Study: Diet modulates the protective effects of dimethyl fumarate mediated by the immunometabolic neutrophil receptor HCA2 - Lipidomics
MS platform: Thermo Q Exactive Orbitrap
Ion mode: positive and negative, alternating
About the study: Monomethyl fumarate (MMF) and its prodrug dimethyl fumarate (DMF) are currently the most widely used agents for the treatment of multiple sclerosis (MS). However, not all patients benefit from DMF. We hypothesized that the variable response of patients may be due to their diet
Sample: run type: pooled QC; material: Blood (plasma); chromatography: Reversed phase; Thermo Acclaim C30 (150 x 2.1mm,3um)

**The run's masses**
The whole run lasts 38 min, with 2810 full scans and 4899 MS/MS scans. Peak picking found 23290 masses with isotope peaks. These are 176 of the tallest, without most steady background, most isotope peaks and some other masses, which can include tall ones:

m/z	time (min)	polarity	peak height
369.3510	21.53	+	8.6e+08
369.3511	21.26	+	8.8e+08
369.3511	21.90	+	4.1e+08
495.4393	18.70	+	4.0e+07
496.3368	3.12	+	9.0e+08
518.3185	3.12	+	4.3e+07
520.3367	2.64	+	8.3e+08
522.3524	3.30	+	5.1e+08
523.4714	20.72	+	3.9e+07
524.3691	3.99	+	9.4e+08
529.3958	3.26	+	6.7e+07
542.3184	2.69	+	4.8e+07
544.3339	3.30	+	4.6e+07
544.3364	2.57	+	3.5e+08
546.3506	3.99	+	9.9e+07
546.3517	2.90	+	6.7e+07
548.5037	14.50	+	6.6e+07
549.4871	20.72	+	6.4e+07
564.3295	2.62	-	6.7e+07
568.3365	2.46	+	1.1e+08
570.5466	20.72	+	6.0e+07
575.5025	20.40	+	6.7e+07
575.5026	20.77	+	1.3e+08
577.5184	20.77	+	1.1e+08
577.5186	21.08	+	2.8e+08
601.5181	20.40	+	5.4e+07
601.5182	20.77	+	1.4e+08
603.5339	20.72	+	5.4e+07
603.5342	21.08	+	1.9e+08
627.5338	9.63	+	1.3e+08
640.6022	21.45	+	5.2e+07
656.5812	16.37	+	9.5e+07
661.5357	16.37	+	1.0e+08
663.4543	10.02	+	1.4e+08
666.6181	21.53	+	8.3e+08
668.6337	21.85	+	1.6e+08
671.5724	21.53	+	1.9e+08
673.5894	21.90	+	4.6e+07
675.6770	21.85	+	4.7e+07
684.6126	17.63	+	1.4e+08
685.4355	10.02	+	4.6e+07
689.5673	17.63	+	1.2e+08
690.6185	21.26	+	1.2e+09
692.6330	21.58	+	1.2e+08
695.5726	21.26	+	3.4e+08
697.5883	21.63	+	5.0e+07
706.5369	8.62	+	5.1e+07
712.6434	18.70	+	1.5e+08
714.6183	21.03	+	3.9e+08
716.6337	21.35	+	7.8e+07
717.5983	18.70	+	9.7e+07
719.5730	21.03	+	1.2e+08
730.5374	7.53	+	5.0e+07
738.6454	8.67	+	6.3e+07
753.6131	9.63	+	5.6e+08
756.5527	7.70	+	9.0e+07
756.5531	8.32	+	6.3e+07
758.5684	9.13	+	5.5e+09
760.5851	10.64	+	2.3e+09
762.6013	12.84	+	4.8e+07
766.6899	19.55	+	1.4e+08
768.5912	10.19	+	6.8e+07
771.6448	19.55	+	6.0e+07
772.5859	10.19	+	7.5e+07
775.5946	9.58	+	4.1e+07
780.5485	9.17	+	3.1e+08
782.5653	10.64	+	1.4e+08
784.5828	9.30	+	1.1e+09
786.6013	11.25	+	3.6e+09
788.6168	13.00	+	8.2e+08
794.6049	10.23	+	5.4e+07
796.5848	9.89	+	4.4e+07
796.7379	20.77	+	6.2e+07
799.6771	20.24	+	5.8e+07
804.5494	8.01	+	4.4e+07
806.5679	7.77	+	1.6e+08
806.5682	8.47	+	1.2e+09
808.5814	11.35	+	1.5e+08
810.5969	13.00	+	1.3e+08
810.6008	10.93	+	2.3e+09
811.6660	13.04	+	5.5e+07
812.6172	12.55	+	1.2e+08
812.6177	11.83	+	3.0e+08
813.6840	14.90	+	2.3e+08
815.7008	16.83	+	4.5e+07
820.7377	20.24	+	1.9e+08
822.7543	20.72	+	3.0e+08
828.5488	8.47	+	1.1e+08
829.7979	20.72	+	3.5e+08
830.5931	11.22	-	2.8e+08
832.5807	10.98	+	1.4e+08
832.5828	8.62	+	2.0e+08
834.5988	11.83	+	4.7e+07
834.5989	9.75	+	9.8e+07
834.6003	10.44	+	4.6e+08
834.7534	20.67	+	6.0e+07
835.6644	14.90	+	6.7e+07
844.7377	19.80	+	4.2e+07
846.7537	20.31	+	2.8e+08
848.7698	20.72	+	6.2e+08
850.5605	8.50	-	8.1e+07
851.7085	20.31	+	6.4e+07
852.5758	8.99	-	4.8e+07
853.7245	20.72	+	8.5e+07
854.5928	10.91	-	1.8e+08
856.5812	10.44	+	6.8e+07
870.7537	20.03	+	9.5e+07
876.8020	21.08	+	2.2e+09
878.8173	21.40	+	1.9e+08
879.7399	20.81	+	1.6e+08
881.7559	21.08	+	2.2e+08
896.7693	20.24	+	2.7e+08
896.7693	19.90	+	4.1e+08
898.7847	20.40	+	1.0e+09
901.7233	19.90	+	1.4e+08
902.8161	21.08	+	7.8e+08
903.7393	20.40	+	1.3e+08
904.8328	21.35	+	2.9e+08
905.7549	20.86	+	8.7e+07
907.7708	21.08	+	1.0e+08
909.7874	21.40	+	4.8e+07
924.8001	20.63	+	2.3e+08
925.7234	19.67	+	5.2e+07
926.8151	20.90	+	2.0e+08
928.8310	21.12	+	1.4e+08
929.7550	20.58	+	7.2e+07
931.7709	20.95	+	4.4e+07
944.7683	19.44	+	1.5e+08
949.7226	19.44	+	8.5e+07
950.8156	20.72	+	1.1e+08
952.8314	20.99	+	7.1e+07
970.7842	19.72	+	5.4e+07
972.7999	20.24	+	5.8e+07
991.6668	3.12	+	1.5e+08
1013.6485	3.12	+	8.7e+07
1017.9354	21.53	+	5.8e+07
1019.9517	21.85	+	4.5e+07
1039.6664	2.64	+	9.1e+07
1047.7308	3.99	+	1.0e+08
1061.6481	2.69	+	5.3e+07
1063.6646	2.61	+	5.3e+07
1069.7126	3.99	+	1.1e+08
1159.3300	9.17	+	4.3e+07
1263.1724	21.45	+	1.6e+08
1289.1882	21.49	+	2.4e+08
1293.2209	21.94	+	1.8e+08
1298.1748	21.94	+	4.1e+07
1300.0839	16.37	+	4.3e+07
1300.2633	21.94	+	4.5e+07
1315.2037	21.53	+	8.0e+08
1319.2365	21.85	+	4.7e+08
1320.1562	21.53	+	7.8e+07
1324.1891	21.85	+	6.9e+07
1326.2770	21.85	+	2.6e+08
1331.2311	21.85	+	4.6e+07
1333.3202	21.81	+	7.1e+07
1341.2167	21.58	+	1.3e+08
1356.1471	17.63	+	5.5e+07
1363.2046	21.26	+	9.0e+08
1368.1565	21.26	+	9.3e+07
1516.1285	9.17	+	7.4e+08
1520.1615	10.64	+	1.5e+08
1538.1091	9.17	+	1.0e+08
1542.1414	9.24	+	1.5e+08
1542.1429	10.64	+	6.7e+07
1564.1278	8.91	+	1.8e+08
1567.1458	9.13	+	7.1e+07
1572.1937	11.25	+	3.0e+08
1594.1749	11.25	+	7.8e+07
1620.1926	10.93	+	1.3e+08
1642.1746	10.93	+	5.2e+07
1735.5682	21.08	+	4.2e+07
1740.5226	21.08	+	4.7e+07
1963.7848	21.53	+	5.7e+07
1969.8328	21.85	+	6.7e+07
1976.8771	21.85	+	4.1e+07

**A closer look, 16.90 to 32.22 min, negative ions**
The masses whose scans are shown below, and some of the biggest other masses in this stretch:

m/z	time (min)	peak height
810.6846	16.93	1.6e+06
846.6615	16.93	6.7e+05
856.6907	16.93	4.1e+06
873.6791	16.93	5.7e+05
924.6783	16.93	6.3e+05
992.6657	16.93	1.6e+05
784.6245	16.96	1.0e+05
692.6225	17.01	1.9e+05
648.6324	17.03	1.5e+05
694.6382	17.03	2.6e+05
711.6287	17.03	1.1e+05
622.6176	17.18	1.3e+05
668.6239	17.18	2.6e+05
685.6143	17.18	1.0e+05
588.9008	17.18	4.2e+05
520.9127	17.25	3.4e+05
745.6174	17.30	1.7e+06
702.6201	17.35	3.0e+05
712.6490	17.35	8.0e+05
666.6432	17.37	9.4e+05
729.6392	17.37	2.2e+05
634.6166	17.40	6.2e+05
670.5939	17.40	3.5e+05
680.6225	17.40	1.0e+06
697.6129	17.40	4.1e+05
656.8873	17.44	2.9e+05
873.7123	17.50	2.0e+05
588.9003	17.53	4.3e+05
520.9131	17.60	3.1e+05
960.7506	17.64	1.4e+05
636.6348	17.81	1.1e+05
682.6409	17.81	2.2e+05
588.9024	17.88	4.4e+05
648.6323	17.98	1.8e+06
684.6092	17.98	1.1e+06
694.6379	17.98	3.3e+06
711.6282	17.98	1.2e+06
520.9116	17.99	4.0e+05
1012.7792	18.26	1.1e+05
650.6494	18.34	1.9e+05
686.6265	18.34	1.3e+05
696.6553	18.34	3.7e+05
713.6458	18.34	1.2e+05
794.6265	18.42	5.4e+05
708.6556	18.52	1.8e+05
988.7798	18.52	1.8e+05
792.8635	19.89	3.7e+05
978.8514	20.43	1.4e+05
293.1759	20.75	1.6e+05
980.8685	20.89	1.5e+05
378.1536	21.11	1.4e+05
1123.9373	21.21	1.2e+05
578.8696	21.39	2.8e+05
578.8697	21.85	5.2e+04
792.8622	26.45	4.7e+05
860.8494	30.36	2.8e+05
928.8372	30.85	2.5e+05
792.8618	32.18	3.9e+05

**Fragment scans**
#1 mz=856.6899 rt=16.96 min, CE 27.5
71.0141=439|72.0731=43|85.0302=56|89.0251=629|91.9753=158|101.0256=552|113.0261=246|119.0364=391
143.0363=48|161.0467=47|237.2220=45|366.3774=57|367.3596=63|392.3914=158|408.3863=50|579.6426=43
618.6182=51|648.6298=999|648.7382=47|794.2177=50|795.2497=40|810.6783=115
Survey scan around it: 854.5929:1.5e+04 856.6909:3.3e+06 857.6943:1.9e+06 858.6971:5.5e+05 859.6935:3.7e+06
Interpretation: Tentative composition C49H94NO10-. This ion alone may not settle the call. Confidence 0.85.
Peak assignments: 71.0141 = C3H3O2-; 85.0302 = C4H5O2-; 89.0251 = C3H5O3-; 101.0256 = C4H5O3-; 119.0364 = C4H7O4-; 143.0363 = C6H7O4-; 161.0467 = C6H9O5-; 237.2220 = C16H29O-; 366.3774 = C24H48NO-; 367.3596 = C24H47O2-; 392.3914 = C26H50NO-; 408.3863 = C26H50NO2-; 579.6426 = C40H83O-; 618.6182 = C41H80NO2-; 648.6298 = C42H82NO3-

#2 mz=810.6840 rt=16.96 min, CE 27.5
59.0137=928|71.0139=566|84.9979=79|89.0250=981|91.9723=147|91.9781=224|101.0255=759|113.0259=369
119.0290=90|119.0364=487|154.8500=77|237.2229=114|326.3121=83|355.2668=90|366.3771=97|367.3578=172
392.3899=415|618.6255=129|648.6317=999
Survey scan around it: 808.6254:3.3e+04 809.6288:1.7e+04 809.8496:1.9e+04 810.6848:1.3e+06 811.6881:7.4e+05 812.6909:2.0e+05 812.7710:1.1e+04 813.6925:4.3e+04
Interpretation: Comes out with scan 1, and together they fit one molecule, C48H93NO8, as [M+HCOO]- there and [M-H]- here. So this ion is probably C48H92NO8-.
Peak assignments: 59.0137 = C2H3O2-; 71.0139 = C3H3O2-; 89.0250 = C3H5O3-; 101.0255 = C4H5O3-; 113.0259 = C5H5O3-; 119.0364 = C4H7O4-; 237.2229 = C16H29O-; 355.2668 = C24H35O2-; 366.3771 = C24H48NO-; 367.3578 = C24H47O2-; 392.3899 = C26H50NO-; 618.6255 = C41H80NO2-; 648.6317 = C42H82NO3-

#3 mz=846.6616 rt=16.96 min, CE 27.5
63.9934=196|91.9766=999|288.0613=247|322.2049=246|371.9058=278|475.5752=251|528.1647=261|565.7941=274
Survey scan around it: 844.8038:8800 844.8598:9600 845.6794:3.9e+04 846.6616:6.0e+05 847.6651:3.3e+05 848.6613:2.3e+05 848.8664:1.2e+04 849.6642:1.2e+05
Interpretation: Appears at about the same time as scan 2, and the two masses fit one molecule, C48H93NO8, as [M-H]- there and [M+Cl]- here. The ion is then C48H93ClNO8-.

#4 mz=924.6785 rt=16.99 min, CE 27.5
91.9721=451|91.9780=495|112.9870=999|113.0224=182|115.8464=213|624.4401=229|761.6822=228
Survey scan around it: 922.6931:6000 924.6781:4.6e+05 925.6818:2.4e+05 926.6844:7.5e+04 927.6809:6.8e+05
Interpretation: Comes out with scan 2, and the two masses fit one molecule, C48H93NO8, as [M-H]- there and [M+CF3COO]- here. Probably HexCer 42:1;O2, C48H93NO8, as [M+CF3COO]-. This ion alone may not settle the call. Confidence 0.80.
Peak assignments: 112.9870 = C2F3O2-

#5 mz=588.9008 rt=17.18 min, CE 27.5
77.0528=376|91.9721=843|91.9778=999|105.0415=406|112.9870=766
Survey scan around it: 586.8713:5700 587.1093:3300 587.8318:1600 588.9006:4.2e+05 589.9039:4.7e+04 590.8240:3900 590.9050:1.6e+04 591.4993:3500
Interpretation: Reads as inorganic or metal-containing ion. Confidence 0.65.

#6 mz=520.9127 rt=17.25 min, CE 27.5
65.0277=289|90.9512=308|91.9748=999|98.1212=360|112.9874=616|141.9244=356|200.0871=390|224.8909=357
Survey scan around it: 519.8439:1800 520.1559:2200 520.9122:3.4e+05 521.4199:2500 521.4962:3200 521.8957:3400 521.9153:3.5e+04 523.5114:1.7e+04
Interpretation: Reads as inorganic or metal-containing ion. Confidence 0.65.

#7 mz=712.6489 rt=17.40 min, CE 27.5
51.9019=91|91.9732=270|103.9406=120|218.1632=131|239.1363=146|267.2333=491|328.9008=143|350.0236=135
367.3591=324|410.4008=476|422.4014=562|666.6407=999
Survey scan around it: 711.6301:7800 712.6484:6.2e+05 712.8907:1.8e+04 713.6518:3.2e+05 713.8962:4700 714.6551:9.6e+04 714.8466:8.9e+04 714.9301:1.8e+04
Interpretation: Tentative composition C43H86NO6-. Confidence 0.89. Class: Sphingolipids. This ion alone may not settle the call.
Peak assignments: 267.2333 = C17H31O2-; 367.3591 = C24H47O2-; 410.4008 = C26H52NO2-; 422.4014 = C27H52NO2-; 666.6407 = C42H84NO4- (loss of CH2O2)

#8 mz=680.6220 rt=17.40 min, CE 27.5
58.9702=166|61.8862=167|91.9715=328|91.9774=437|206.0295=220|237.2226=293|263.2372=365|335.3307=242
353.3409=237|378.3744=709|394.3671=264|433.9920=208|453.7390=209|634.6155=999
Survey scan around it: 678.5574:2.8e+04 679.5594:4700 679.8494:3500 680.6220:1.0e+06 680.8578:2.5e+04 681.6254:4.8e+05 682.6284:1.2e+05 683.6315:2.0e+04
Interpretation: Composition C42H82NO5-; not identified further. Confidence 0.96. Class: Sphingolipids. This scan alone may not settle the call.
Peak assignments: 237.2226 = C16H29O-; 263.2372 = C18H31O-; 335.3307 = C23H43O-; 378.3744 = C25H48NO-; 634.6155 = C41H80NO3- (loss of CH2O2)

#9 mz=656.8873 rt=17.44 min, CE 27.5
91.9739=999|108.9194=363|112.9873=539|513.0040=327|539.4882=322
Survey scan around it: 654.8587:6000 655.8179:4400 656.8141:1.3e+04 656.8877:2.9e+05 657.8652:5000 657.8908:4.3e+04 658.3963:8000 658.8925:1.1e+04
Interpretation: Reads as inorganic or metal-containing ion. Confidence 0.65.

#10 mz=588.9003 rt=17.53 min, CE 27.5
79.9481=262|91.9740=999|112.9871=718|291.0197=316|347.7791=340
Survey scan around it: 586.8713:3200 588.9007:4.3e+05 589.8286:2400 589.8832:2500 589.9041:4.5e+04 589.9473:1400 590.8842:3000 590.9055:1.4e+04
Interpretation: Reads as inorganic or metal-containing ion. Confidence 0.65.

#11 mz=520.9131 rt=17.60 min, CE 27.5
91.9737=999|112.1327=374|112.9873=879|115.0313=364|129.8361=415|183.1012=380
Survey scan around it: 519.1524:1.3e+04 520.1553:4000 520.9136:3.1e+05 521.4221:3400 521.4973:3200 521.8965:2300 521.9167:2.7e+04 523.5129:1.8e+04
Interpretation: Reads as inorganic or metal-containing ion. This scan alone may not settle the call. Confidence 0.73.

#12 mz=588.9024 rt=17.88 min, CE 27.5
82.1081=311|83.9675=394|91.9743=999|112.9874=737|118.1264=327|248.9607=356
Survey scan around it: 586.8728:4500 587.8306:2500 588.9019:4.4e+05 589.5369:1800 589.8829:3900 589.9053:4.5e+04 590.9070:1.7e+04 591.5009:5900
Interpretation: Reads as inorganic or metal-containing ion. This scan alone may not settle the call. Confidence 0.77.

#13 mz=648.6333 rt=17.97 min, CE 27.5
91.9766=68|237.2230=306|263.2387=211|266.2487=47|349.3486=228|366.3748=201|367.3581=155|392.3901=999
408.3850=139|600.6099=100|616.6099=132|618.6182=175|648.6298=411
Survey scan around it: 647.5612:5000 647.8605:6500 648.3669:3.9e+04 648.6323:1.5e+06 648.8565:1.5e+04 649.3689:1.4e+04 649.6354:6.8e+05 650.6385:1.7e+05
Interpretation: [M-H]- of C42H83NO3. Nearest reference: Cer 42:1;O2; the fit is partial.
Peak assignments: 237.2230 = C16H29O-; 263.2387 = C18H31O-; 266.2487 = C17H32NO-; 349.3486 = C24H45O-; 366.3748 = C24H48NO-; 367.3581 = C24H47O2-; 392.3901 = C26H50NO-; 408.3850 = C26H50NO2-; 618.6182 = C41H80NO2- (loss of CH2O); 648.6298 = C42H82NO3- (precursor)

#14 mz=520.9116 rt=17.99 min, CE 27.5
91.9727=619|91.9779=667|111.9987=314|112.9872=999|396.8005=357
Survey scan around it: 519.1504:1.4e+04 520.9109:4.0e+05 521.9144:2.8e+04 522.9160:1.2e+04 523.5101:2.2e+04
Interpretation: Reads as inorganic or metal-containing ion. Confidence 0.65.

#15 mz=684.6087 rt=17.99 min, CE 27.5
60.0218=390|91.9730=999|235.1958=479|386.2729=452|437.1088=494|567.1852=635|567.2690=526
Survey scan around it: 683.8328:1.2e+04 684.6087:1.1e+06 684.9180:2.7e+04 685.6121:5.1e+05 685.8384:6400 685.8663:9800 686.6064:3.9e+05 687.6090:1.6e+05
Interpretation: Elutes with scan 13, and together they fit one molecule, C42H83NO3, as [M-H]- there and [M+Cl]- here. So this ion is probably C42H83ClNO3-.

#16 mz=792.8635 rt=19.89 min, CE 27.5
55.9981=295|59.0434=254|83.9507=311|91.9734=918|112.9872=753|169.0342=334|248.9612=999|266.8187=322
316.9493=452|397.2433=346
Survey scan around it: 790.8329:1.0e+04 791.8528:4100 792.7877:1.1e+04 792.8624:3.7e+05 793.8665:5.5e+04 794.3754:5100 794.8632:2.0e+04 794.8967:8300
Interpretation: Likely salt cluster ion: C12H12O24Na11-. Confidence 0.64.

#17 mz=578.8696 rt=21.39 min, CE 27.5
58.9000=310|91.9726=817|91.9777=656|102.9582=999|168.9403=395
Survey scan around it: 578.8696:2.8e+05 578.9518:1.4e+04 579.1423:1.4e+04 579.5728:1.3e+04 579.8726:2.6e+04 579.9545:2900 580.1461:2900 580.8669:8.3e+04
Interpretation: Reads as inorganic or metal-containing ion. Confidence 0.65.

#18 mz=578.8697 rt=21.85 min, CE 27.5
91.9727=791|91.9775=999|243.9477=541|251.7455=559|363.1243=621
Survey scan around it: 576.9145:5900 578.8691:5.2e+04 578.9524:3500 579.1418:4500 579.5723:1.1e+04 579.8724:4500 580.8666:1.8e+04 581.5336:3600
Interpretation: Reads as inorganic or metal-containing ion. Confidence 0.65.

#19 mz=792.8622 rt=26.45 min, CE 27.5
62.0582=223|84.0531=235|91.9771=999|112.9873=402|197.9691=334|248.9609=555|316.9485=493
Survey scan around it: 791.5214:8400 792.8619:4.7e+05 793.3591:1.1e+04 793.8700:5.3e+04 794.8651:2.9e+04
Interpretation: Likely salt cluster ion: C12H12O24Na11-. Confidence 0.64.

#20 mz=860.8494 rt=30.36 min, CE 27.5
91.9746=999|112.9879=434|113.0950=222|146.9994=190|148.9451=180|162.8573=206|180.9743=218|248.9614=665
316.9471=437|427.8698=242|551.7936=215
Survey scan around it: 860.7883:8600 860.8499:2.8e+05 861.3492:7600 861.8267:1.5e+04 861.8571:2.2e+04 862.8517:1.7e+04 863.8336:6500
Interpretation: Likely salt cluster ion: C13H13O26Na12-. Confidence 0.68.

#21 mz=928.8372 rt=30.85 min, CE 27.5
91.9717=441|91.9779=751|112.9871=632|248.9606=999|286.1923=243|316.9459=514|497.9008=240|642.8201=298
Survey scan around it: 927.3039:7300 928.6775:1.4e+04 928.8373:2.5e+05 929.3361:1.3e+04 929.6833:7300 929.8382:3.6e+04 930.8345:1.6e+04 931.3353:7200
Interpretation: Likely salt cluster ion: C14H14O28Na13-. Confidence 0.69.

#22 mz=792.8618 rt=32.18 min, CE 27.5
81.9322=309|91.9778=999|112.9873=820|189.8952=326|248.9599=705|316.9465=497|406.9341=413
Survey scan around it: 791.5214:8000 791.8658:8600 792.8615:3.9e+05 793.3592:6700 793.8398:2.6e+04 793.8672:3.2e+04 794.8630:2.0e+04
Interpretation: Likely salt cluster ion: C12H12O24Na11-. Confidence 0.64.

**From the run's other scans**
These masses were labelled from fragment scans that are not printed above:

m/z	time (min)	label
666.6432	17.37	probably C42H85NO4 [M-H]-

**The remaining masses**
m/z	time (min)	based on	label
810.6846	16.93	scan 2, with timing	probably [M-H]- of the molecule that gives 924.6783 (likely HexCer 42:1;O2)
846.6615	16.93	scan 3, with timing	probably [M+Cl]- of the molecule that gives 924.6783 (likely HexCer 42:1;O2)
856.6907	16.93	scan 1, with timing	probably [M+HCOO]- of the molecule that gives 924.6783 (likely HexCer 42:1;O2)
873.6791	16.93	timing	probably [M+NO3]- of the molecule that gives 924.6783 (likely HexCer 42:1;O2)
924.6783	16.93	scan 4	likely HexCer 42:1;O2, C48H93NO8 [M+CF3COO]-
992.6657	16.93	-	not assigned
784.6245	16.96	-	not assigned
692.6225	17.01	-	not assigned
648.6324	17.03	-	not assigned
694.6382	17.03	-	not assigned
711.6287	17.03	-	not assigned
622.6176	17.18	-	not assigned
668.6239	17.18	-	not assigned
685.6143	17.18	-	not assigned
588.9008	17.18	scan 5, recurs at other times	probably an inorganic or metal-containing ion (perhaps background, or a peak's tail)
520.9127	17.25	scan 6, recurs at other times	probably an inorganic or metal-containing ion (perhaps background, or a peak's tail)
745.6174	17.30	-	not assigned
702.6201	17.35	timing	probably [M+Cl]- of the molecule that gives 666.6432 (C42H85NO4)
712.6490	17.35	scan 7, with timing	probably [M+HCOO]- of the molecule that gives 666.6432 (C42H85NO4)
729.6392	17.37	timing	probably [M+NO3]- of the molecule that gives 666.6432 (C42H85NO4)
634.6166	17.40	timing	probably [M-H]- of the molecule that gives 680.6225 (C41H81NO3)
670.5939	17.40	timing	probably [M+Cl]- of the molecule that gives 680.6225 (C41H81NO3)
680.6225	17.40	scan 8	probably C42H82NO5-, which with 634.6166, 670.5939 and 697.6129 fits [M+HCOO]- of C41H81NO3
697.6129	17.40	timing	probably [M+NO3]- of the molecule that gives 680.6225 (C41H81NO3)
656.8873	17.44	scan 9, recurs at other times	probably an inorganic or metal-containing ion (perhaps background, or a peak's tail)
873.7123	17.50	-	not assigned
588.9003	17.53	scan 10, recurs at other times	probably an inorganic or metal-containing ion (perhaps background, or a peak's tail)
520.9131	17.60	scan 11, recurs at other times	probably an inorganic or metal-containing ion (perhaps background, or a peak's tail)
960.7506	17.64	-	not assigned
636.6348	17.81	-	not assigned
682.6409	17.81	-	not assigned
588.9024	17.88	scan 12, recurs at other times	probably an inorganic or metal-containing ion (perhaps background, or a peak's tail)
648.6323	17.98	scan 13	tentatively Cer 42:1;O2 or an isomer, C42H83NO3 [M-H]-
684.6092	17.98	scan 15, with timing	probably [M+Cl]- of the molecule that gives 648.6323 (tentatively Cer 42:1;O2 or an isomer)
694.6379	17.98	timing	probably [M+HCOO]- of the molecule that gives 648.6323 (tentatively Cer 42:1;O2 or an isomer)
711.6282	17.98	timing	probably [M+NO3]- of the molecule that gives 648.6323 (tentatively Cer 42:1;O2 or an isomer)
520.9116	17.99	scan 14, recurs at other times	probably an inorganic or metal-containing ion (perhaps background, or a peak's tail)
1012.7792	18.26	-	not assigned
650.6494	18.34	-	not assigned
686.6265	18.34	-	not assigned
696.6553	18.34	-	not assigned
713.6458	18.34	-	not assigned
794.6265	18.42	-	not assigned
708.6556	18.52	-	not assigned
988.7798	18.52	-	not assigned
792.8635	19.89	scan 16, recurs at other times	probably a salt cluster ion (perhaps background, or a peak's tail)
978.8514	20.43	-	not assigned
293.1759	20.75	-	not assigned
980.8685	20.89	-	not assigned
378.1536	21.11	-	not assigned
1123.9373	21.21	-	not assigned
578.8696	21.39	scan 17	probably an inorganic or metal-containing ion
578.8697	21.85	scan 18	probably an inorganic or metal-containing ion
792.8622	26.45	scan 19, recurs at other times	probably a salt cluster ion (perhaps background, or a peak's tail)
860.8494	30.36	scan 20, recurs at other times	probably a salt cluster ion (perhaps background, or a peak's tail)
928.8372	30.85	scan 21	probably a salt cluster ion
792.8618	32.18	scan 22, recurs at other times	probably a salt cluster ion (perhaps background, or a peak's tail)

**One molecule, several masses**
- At 16.93 min, 5 masses probably come from one molecule, likely HexCer 42:1;O2 (C48H93NO8): 924.6783 [M+CF3COO]-, 810.6846 [M-H]-, 856.6907 [M+HCOO]-, 846.6615 [M+Cl]- and 873.6791 [M+NO3]-.
- At 17.37 min, 4 masses probably come from one molecule, C42H85NO4: 666.6432 [M-H]-, 712.6490 [M+HCOO]-, 702.6201 [M+Cl]- and 729.6392 [M+NO3]-.
- At 17.40 min, 4 masses probably come from one molecule, C41H81NO3: 680.6225 [M+HCOO]-, 634.6166 [M-H]-, 670.5939 [M+Cl]- and 697.6129 [M+NO3]-.
- At 17.98 min, 4 masses probably come from one molecule, tentatively Cer 42:1;O2 or an isomer (C42H83NO3): 648.6323 [M-H]-, 694.6379 [M+HCOO]-, 684.6092 [M+Cl]- and 711.6282 [M+NO3]-.